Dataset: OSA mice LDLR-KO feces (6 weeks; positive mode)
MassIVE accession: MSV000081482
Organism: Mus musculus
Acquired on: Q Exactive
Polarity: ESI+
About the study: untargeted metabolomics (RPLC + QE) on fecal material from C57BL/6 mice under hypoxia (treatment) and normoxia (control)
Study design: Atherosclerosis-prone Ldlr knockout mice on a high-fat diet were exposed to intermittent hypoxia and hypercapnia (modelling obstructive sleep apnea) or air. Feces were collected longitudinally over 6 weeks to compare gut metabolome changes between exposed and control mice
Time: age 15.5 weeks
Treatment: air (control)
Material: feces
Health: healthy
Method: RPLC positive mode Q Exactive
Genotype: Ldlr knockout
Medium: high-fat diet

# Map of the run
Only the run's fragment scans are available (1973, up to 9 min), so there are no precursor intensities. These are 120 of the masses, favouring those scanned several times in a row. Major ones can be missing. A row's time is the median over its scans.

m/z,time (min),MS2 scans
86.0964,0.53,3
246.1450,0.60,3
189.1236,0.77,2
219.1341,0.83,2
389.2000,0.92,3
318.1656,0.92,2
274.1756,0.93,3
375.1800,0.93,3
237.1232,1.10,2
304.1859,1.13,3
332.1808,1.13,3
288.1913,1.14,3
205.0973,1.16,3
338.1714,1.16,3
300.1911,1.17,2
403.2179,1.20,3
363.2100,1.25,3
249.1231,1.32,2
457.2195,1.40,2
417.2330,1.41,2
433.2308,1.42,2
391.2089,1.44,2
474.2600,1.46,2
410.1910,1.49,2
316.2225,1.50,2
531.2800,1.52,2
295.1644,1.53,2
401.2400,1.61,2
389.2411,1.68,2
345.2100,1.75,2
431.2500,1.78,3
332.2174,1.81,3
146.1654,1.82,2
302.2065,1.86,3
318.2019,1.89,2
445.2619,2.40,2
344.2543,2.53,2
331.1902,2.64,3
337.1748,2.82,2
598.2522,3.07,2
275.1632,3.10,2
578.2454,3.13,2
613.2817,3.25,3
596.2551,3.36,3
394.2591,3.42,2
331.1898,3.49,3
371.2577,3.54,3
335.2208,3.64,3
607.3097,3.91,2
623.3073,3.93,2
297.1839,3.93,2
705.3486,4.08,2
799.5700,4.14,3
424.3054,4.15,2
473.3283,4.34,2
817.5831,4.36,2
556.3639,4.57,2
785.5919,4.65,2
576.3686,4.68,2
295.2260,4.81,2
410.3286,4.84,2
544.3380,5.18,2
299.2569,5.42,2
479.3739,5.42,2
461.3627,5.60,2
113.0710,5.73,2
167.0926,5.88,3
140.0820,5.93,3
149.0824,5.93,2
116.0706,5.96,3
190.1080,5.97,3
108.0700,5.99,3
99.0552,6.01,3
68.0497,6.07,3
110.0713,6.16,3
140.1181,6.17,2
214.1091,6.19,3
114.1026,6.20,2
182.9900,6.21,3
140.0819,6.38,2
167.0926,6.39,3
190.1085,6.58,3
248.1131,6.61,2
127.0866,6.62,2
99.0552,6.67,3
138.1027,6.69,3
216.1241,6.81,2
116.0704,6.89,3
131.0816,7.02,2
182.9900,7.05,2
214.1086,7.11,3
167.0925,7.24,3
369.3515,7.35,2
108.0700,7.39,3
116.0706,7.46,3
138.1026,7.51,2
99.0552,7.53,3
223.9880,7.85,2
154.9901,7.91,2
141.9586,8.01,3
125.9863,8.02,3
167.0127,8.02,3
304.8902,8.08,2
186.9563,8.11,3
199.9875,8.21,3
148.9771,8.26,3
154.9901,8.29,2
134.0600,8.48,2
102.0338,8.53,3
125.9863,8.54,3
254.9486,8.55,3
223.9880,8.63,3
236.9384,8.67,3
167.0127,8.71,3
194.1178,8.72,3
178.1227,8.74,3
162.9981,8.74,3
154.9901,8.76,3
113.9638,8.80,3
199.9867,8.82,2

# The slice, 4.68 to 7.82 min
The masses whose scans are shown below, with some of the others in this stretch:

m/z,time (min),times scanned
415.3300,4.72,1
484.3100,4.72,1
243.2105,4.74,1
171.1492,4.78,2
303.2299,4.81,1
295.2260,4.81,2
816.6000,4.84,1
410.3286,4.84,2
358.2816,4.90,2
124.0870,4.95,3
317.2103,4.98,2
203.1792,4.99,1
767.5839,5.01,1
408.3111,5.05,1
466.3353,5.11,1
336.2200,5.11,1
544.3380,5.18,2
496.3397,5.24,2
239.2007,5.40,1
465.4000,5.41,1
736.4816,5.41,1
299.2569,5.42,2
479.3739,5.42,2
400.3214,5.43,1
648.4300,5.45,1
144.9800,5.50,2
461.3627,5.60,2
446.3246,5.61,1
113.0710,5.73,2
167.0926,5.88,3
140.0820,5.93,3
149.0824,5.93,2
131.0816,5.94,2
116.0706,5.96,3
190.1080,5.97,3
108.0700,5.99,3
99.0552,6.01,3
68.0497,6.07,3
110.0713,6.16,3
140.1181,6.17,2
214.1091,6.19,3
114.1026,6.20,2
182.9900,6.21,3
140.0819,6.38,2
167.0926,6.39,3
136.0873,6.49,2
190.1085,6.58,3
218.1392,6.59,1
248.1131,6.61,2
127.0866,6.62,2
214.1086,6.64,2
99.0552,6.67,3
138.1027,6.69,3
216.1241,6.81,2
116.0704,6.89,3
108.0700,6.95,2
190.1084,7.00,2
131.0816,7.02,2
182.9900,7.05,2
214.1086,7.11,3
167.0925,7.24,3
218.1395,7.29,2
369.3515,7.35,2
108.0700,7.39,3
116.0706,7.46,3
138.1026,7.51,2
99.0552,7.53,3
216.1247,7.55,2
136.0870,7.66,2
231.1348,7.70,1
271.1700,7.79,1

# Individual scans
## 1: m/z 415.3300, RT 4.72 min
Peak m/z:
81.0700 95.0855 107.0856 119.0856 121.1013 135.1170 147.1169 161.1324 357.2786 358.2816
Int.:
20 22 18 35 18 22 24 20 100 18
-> Formula C26H42N2O2 ([M+H]+), rings plus double bonds: 7. No structure assigned.
Peak assignments: m/z 81.0700 C6H9+; m/z 95.0855 C7H11+; m/z 107.0856 C8H11+; m/z 119.0856 C9H11+; m/z 121.1013 C9H13+; m/z 135.1170 C10H15+; m/z 147.1169 C11H15+; m/z 161.1324 C12H17+; m/z 357.2786 C24H37O2+ loss of C2H6N2

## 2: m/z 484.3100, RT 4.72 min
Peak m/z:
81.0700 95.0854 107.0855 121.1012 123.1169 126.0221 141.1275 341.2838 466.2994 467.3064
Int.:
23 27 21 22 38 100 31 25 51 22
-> [M+H]+ of C26H45NO5S. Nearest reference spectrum Taurolithocholic acid, CC(CCC(=O)NCCS(=O)(=O)O)C1CCC2C3CCC4CC(O)CCC4(C)C3CCC12C; the fit is partial, so an isomer is as likely.
Peak assignments: m/z 81.0700 C6H9+; m/z 95.0854 C7H11+; m/z 107.0855 C8H11+; m/z 121.1012 C9H13+; m/z 123.1169 C9H15+; m/z 126.0221 C2H8NO3S+; m/z 341.2838 C24H37O+

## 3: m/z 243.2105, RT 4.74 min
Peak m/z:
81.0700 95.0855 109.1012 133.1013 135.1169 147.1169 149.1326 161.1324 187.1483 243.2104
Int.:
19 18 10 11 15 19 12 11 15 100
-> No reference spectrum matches. No confident formula. Losses from the precursor: C4H8 to 187.1483. Low-mass fragments fit 161.1324 C12H17+, 149.1326 C11H17+, 147.1169 C11H15+, 135.1169 C10H15+, 133.1013 C10H13+, 109.1012 C8H13+, 95.0855 C7H11+, 81.0700 C6H9+.

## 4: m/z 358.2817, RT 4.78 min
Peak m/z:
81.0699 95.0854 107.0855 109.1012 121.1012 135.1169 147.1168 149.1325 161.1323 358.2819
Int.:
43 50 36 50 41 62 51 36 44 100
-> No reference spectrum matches. No confident formula. Low-mass fragments fit 161.1323 C12H17+, 149.1325 C11H17+, 147.1168 C11H15+, 135.1169 C10H15+, 121.1012 C9H13+, 109.1012 C8H13+, 107.0855 C8H11+, 95.0854 C7H11+, 81.0699 C6H9+.

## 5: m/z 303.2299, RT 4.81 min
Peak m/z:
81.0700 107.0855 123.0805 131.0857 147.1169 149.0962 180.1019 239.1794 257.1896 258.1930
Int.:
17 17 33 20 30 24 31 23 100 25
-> Composition C20H31O2+; not identified further. Estimated probability 1.00.
Peak assignments: m/z 81.0700 C6H9+; m/z 107.0855 C8H11+; m/z 123.0805 C8H11O+; m/z 131.0857 C10H11+; m/z 147.1169 C11H15+; m/z 149.0962 C10H13O+; m/z 239.1794 C18H23+; m/z 257.1896 C18H25O+ loss of C2H6O

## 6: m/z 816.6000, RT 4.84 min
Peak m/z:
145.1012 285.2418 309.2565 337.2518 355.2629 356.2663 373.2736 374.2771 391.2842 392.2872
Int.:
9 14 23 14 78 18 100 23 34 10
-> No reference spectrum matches. No confident formula. Low-mass fragments fit 145.1012 C11H13+.

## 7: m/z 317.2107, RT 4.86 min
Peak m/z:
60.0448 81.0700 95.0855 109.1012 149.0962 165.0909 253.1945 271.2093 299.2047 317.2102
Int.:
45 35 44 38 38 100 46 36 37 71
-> Ion formula probably C18H30NaO3+. Another ion of the same compound would help confirm this. Estimated probability 0.81.
Peak assignments: m/z 81.0700 C6H9+; m/z 95.0855 C7H11+; m/z 109.1012 C8H13+; m/z 149.0962 C10H13O+; m/z 165.0909 C10H13O2+; m/z 317.2102 C18H30NaO3+ precursor

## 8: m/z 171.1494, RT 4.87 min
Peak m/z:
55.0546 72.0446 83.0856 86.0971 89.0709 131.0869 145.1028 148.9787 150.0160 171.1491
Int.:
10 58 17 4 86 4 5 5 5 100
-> C9H19N2O+; most likely C9H18N2O as [M+H]+. No structure assigned. Estimated probability 0.88.
Structure candidates for C9H18N2O [M+H]+, most likely first: 3-Cyclohexyl-1,1-dimethylurea, CN(C)C(=O)NC1CCCCC1, p=0.15; other, p=0.85
Peak assignments: m/z 55.0546 C4H7+; m/z 72.0446 C3H6NO+ loss of C6H13N; m/z 83.0856 C6H11+ loss of C3H8N2O; m/z 86.0971 C5H12N+ loss of C4H7NO; m/z 89.0709 C3H9N2O+ loss of C6H10; m/z 171.1491 C9H19N2O+ precursor

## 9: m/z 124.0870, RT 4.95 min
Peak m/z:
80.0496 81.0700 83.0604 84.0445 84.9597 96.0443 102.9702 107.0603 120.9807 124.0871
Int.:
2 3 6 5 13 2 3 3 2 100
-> Composition C6H10N3+; not identified further. A better scan would help confirm this.

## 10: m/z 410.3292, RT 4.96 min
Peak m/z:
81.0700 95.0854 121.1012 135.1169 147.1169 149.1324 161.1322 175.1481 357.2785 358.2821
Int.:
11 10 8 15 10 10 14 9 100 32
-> Likely Deoxycholic acid, CC(CCC(=O)O)C1CCC2C3CCC4CC(O)CCC4(C)C3CC(O)C12C or a close isomer (C24H40O4, [M+NH4]+). Estimated probability 0.84. Class: Steroids and steroid derivatives.
Structure candidates for C24H40O4 [M+NH4]+, most likely first: Deoxycholic acid, CC(CCC(=O)O)C1CCC2C3CCC4CC(O)CCC4(C)C3CC(O)C12C, p=0.41; Hyodeoxycholic acid, CC(CCC(=O)O)C1CCC2C3CC(O)C4CC(O)CCC4(C)C3CCC12C, p=0.08; ChenoDeoxyCholic acid, CC(CCC(=O)O)C1CCC2C3C(O)CC4CC(O)CCC4(C)C3CCC12C, p=0.08; CC(CCC(=O)O)C1CCC2C3CCC4CC(O)CCC4(C)C3C(O)CC12C, p=0.04; 11beta,12beta-Dihydroxy-5beta-cholan-24-oic Acid, CC(CCC(=O)O)C1CCC2C3CCC4CCCCC4(C)C3C(O)C(O)C12C, p=0.04; other, p=0.35
Peak assignments: m/z 81.0700 C6H9+; m/z 95.0854 C7H11+; m/z 121.1012 C9H13+; m/z 135.1169 C10H15+; m/z 147.1169 C11H15+; m/z 149.1324 C11H17+; m/z 161.1322 C12H17+; m/z 175.1481 C13H19+; m/z 357.2785 C24H37O2+ loss of 2 H2O + NH3

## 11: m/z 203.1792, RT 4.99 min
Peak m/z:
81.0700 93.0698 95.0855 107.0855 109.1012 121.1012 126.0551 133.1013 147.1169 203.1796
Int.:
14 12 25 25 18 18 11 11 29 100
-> Composition C15H23+; not identified further. Estimated probability 1.00.
Peak assignments: m/z 81.0700 C6H9+; m/z 93.0698 C7H9+; m/z 95.0855 C7H11+; m/z 107.0855 C8H11+ loss of C7H12; m/z 109.1012 C8H13+ loss of C7H10; m/z 121.1012 C9H13+ loss of C6H10; m/z 133.1013 C10H13+ loss of C5H10; m/z 147.1169 C11H15+ loss of C4H8; m/z 203.1796 C15H23+ precursor

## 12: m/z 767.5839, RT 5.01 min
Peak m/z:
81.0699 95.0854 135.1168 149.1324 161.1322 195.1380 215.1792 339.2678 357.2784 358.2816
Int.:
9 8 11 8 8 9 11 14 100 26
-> C48H79O7+; most likely C48H78O7 as [M+H]+. No structure assigned. Estimated probability 0.87. Class: Steroids and steroid derivatives.
Structure candidates for C48H78O7 [M+H]+, most likely first: CC(CCC(=O)OC1CCC2(C)C(C1)CC(O)C1C2CCC2(C)C(C(C)CCC(=O)O)CCC12)C1CCC2C3C(O)CC4CC(O)CCC4(C)C3CCC12C, p=0.12; CC(CCC(=O)OC1CCC2(C)C(CCC3C2CC(O)C2(C)C(C(C)CCC(=O)O)CCC32)C1)C1CCC2C3CCC4CC(O)CCC4(C)C3CC(O)C12C, p=0.08; CC(CCC(=O)O)C1CCC2C3C(O)CC4CC(OC(=O)CCC(C)C5CCC6C7CCC8CC(O)CCC8(C)C7CC(O)C56C)CCC4(C)C3CCC12C, p=0.03; CC(CCC(=O)OC1CCC2(C)C(C1)CC(O)C1C2CCC2(C)C(C(C)CCC(=O)O)CCC12)C1CCC2C3CC(O)C4CC(O)CCC4(C)C3CCC12C, p=0.03; CC(CCC(=O)OC1CC2CC(O)CCC2(C)C2CCC3(C)C(C(C)CCC(=O)O)CCC3C12)C1CCC2C3C(O)CC4CC(O)CCC4(C)C3CCC12C, p=0.03; other, p=0.71
Peak assignments: m/z 81.0699 C6H9+; m/z 95.0854 C7H11+; m/z 135.1168 C10H15+; m/z 149.1324 C11H17+; m/z 161.1322 C12H17+; m/z 195.1380 C12H19O2+; m/z 215.1792 C16H23+; m/z 339.2678 C24H35O+; m/z 357.2784 C24H37O2+

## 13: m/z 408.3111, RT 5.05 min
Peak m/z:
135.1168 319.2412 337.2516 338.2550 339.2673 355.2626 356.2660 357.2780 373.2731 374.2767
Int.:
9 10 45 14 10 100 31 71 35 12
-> Tentatively 7alpha-hydroxy-3-oxo-5beta-cholan-24-oate, CC(CCC(=O)O)C1CCC2C3C(O)CC4CC(=O)CCC4(C)C3CCC12C or a related isomer (C24H38O4, [M+NH4]+). Estimated probability 0.69.
Structure candidates for C24H38O4 [M+NH4]+, most likely first: 7alpha-hydroxy-3-oxo-5beta-cholan-24-oate, CC(CCC(=O)O)C1CCC2C3C(O)CC4CC(=O)CCC4(C)C3CCC12C, p=0.41; 12alpha-hydroxy-3-oxo-5beta-cholan-24-oate, CC(CCC(=O)O)C1CCC2C3CCC4CC(=O)CCC4(C)C3CC(O)C12C, p=0.24; 3beta-Hydroxy-11-oxo-5beta-cholan-24-oic Acid, CC(CCC(=O)O)C1CCC2C3CCC4CC(O)CCC4(C)C3C(=O)CC12C, p=0.06; CC(CCC(=O)O)C1CCC2C3CC(=O)C4CC(O)CCC4(C)C3CCC12C, p=0.05; other, p=0.24
Peak assignments: m/z 135.1168 C10H15+; m/z 319.2412 C24H31+; m/z 337.2516 C24H33O+; m/z 355.2626 C24H35O2+ loss of 2 H2O + NH3; m/z 373.2731 C24H37O3+ loss of H2O + NH3

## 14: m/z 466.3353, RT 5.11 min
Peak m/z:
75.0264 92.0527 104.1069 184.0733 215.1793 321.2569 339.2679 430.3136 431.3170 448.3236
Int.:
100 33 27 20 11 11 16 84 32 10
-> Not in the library, but it fragments like Met-DCA (CSCCC(NC(=O)CCC(C)C1CCC2C3CCC4CC(O)CCC4(C)C3CC(O)C12C)C(=O)O) offset by -58.0055 = -C2H2O2. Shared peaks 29, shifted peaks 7. So [M+H]+ of C27H47NO3S. The link is tentative.
Peak assignments: m/z 75.0264 C3H7S+; m/z 92.0527 C3H10NS+; m/z 215.1793 C16H23+; m/z 321.2569 C24H33+; m/z 339.2679 C24H35O+; m/z 430.3136 C27H44NOS+ loss of 2 H2O

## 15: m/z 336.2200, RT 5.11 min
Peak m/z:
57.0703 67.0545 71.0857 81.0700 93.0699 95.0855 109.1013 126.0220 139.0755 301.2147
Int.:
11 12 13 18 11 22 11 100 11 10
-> C16H34NO4S+; most likely C16H33NO4S as [M+H]+. No structure assigned. Estimated probability 0.86.
Structure candidates for C16H33NO4S [M+H]+, most likely first: N-tetradecanoyl-taurine, CCCCCCCCCCCCCC(=O)NCCS(=O)(=O)O, p=0.49; other, p=0.51
Peak assignments: m/z 57.0703 C4H9+; m/z 67.0545 C5H7+; m/z 71.0857 C5H11+; m/z 81.0700 C6H9+; m/z 93.0699 C7H9+; m/z 95.0855 C7H11+; m/z 109.1013 C8H13+; m/z 126.0220 C2H8NO3S+; m/z 139.0755 C8H11O2+

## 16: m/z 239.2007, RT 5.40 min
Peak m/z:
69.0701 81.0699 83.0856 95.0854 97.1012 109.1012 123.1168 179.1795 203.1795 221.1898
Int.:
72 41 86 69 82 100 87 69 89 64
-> Composition C15H27O2+; not identified further. Estimated probability 0.99.
Peak assignments: m/z 69.0701 C5H9+; m/z 81.0699 C6H9+; m/z 83.0856 C6H11+; m/z 95.0854 C7H11+; m/z 97.1012 C7H13+; m/z 109.1012 C8H13+; m/z 123.1168 C9H15+; m/z 179.1795 C13H23+ loss of C2H4O2; m/z 203.1795 C15H23+ loss of 2 H2O; m/z 221.1898 C15H25O+ loss of H2O

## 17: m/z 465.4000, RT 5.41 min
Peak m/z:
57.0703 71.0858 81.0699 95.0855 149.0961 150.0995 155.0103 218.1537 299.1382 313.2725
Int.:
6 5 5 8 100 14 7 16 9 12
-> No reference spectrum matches. No confident formula. Low-mass fragments fit 95.0855 C7H11+, 81.0699 C6H9+, 71.0858 C5H11+, 57.0703 C4H9+.

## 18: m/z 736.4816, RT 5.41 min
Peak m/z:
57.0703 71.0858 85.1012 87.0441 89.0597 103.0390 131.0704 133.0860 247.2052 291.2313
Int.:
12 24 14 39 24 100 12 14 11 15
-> C37H70NO13+; most likely C37H66O13 as [M+NH4]+. No structure assigned. Estimated probability 0.98. Class: Phenol ethers.
Structure candidates for C37H66O13 [M+NH4]+, most likely first: CCCCCCCCCc1ccc(OCCOCCOCCOCCOCCOCCOCCOCCOCCOCCOCC(=O)O)cc1, p=0.45; CCC(C)CCC(CC)c1ccc(OCCOCCOCCOCCOCCOCCOCCOCCOCCOCCOCC(=O)O)cc1, p=0.07; other, p=0.48
Peak assignments: m/z 57.0703 C4H9+; m/z 71.0858 C5H11+; m/z 85.1012 C6H13+; m/z 87.0441 C4H7O2+; m/z 89.0597 C4H9O2+; m/z 103.0390 C4H7O3+; m/z 131.0704 C6H11O3+; m/z 133.0860 C6H13O3+; m/z 247.2052 C17H27O+; m/z 291.2313 C19H31O2+

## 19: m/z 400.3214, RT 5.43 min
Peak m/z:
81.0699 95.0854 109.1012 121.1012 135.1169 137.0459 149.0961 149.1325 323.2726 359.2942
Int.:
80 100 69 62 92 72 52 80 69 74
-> Ion formula probably C26H42NO2+. Estimated probability 0.58.
Peak assignments: m/z 81.0699 C6H9+; m/z 95.0854 C7H11+; m/z 109.1012 C8H13+; m/z 121.1012 C9H13+; m/z 135.1169 C10H15+; m/z 149.0961 C10H13O+; m/z 149.1325 C11H17+; m/z 323.2726 C24H35+ loss of C2H7NO2; m/z 359.2942 C24H39O2+ loss of C2H3N

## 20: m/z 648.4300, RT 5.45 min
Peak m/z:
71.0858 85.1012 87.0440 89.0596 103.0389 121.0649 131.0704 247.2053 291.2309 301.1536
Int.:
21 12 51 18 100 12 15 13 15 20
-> Composition C33H62NO11+; not identified further. Estimated probability 1.00.
Peak assignments: m/z 71.0858 C5H11+; m/z 85.1012 C6H13+; m/z 87.0440 C4H7O2+; m/z 89.0596 C4H9O2+; m/z 103.0389 C4H7O3+; m/z 121.0649 C8H9O+; m/z 131.0704 C6H11O3+; m/z 247.2053 C17H27O+; m/z 291.2309 C19H31O2+

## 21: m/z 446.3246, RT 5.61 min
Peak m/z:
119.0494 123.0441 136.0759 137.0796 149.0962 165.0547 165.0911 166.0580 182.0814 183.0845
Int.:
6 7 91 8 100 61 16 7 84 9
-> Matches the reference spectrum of FA 18:1 amide of tyrosine: C27H43NO4, ion [M+H]+. Double-bond position and branching are not determined.
Peak assignments: m/z 119.0494 C8H7O+; m/z 123.0441 C7H7O2+; m/z 136.0759 C8H10NO+; m/z 149.0962 C10H13O+; m/z 165.0547 C9H9O3+; m/z 165.0911 C10H13O2+; m/z 182.0814 C9H12NO3+

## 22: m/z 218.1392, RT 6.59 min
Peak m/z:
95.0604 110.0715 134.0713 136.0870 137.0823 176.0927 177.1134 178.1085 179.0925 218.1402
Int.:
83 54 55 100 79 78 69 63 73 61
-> Composition C11H16N5+; not identified further. Estimated probability 0.95.
Peak assignments: m/z 95.0604 C5H7N2+; m/z 110.0715 C5H8N3+; m/z 134.0713 C7H8N3+ loss of C4H8N2; m/z 136.0870 C7H10N3+ loss of C4H6N2; m/z 137.0823 C6H9N4+ loss of C5H7N; m/z 176.0927 C8H10N5+ loss of C3H6; m/z 178.1085 C8H12N5+ loss of C3H4; m/z 218.1402 C11H16N5+ precursor

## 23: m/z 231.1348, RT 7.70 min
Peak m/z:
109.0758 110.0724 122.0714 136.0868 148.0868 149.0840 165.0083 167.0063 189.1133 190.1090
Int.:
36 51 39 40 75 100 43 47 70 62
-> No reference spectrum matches. No confident formula. Low-mass fragments fit 109.0758 C6H9N2+.

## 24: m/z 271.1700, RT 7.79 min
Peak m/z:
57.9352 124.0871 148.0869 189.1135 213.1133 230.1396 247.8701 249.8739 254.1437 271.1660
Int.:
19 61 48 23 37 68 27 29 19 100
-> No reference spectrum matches. No confident formula. Losses from the precursor: NH3 to 254.1437.

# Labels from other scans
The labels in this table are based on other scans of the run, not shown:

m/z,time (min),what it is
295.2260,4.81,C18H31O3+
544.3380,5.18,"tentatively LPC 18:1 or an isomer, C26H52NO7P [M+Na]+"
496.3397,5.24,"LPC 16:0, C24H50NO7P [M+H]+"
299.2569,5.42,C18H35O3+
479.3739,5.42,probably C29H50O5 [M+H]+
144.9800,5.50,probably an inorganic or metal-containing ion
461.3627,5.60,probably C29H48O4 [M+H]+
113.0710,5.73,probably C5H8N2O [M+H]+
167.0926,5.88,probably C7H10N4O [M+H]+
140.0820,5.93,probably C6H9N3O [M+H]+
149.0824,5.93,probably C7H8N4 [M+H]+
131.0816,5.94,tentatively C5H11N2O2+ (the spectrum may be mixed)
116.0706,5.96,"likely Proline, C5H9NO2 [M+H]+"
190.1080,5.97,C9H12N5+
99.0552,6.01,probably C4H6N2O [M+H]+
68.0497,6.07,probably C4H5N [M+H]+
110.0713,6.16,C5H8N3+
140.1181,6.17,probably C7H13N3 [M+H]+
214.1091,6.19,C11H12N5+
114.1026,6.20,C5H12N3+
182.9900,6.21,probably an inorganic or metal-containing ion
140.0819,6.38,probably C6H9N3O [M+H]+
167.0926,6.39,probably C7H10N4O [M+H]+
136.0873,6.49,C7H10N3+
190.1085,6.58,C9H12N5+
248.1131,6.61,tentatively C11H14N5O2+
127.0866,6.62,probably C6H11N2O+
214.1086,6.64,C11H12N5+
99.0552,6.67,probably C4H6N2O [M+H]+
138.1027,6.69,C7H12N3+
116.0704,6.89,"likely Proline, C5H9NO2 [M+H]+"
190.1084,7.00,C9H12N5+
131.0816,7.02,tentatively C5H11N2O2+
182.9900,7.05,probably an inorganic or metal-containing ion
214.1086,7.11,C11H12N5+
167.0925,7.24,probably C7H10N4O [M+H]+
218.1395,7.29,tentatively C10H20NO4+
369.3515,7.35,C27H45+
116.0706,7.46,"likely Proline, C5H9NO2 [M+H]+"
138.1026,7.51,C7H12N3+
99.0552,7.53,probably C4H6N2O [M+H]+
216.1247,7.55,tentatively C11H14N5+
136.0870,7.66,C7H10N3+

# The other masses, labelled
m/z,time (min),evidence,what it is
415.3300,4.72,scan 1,probably C26H42N2O2 [M+H]+
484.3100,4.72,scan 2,"tentatively Taurolithocholic acid or an isomer, C26H45NO5S [M+H]+"
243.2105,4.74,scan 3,not assigned
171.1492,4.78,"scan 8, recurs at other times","probably C9H18N2O [M+H]+ (perhaps background, or a peak's tail)"
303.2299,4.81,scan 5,C20H31O2+
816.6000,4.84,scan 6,not assigned
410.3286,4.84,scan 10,"likely Deoxycholic acid or an isomer, C24H40O4 [M+NH4]+"
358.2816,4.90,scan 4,not assigned
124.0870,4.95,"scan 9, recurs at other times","probably C6H10N3+ (perhaps background, or a peak's tail)"
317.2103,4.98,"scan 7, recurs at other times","tentatively C18H30NaO3+ (perhaps background, or a peak's tail)"
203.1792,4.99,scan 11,C15H23+
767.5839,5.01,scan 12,probably C48H78O7 [M+H]+
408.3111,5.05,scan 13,"tentatively 7alpha-hydroxy-3-oxo-5beta-cholan-24-oate or an isomer, C24H38O4 [M+NH4]+"
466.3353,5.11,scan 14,probably C27H47NO3S [M+H]+
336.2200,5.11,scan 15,probably C16H33NO4S [M+H]+
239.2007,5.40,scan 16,C15H27O2+
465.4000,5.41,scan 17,not assigned
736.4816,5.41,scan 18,probably C37H66O13 [M+NH4]+
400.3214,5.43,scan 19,tentatively C26H42NO2+
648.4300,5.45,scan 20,C33H62NO11+
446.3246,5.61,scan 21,"putatively FA 18:1 amide of tyrosine, C27H43NO4 [M+H]+"
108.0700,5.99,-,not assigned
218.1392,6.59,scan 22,C11H16N5+
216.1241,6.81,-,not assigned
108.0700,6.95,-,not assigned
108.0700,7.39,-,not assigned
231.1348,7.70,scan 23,not assigned
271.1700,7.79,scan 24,not assigned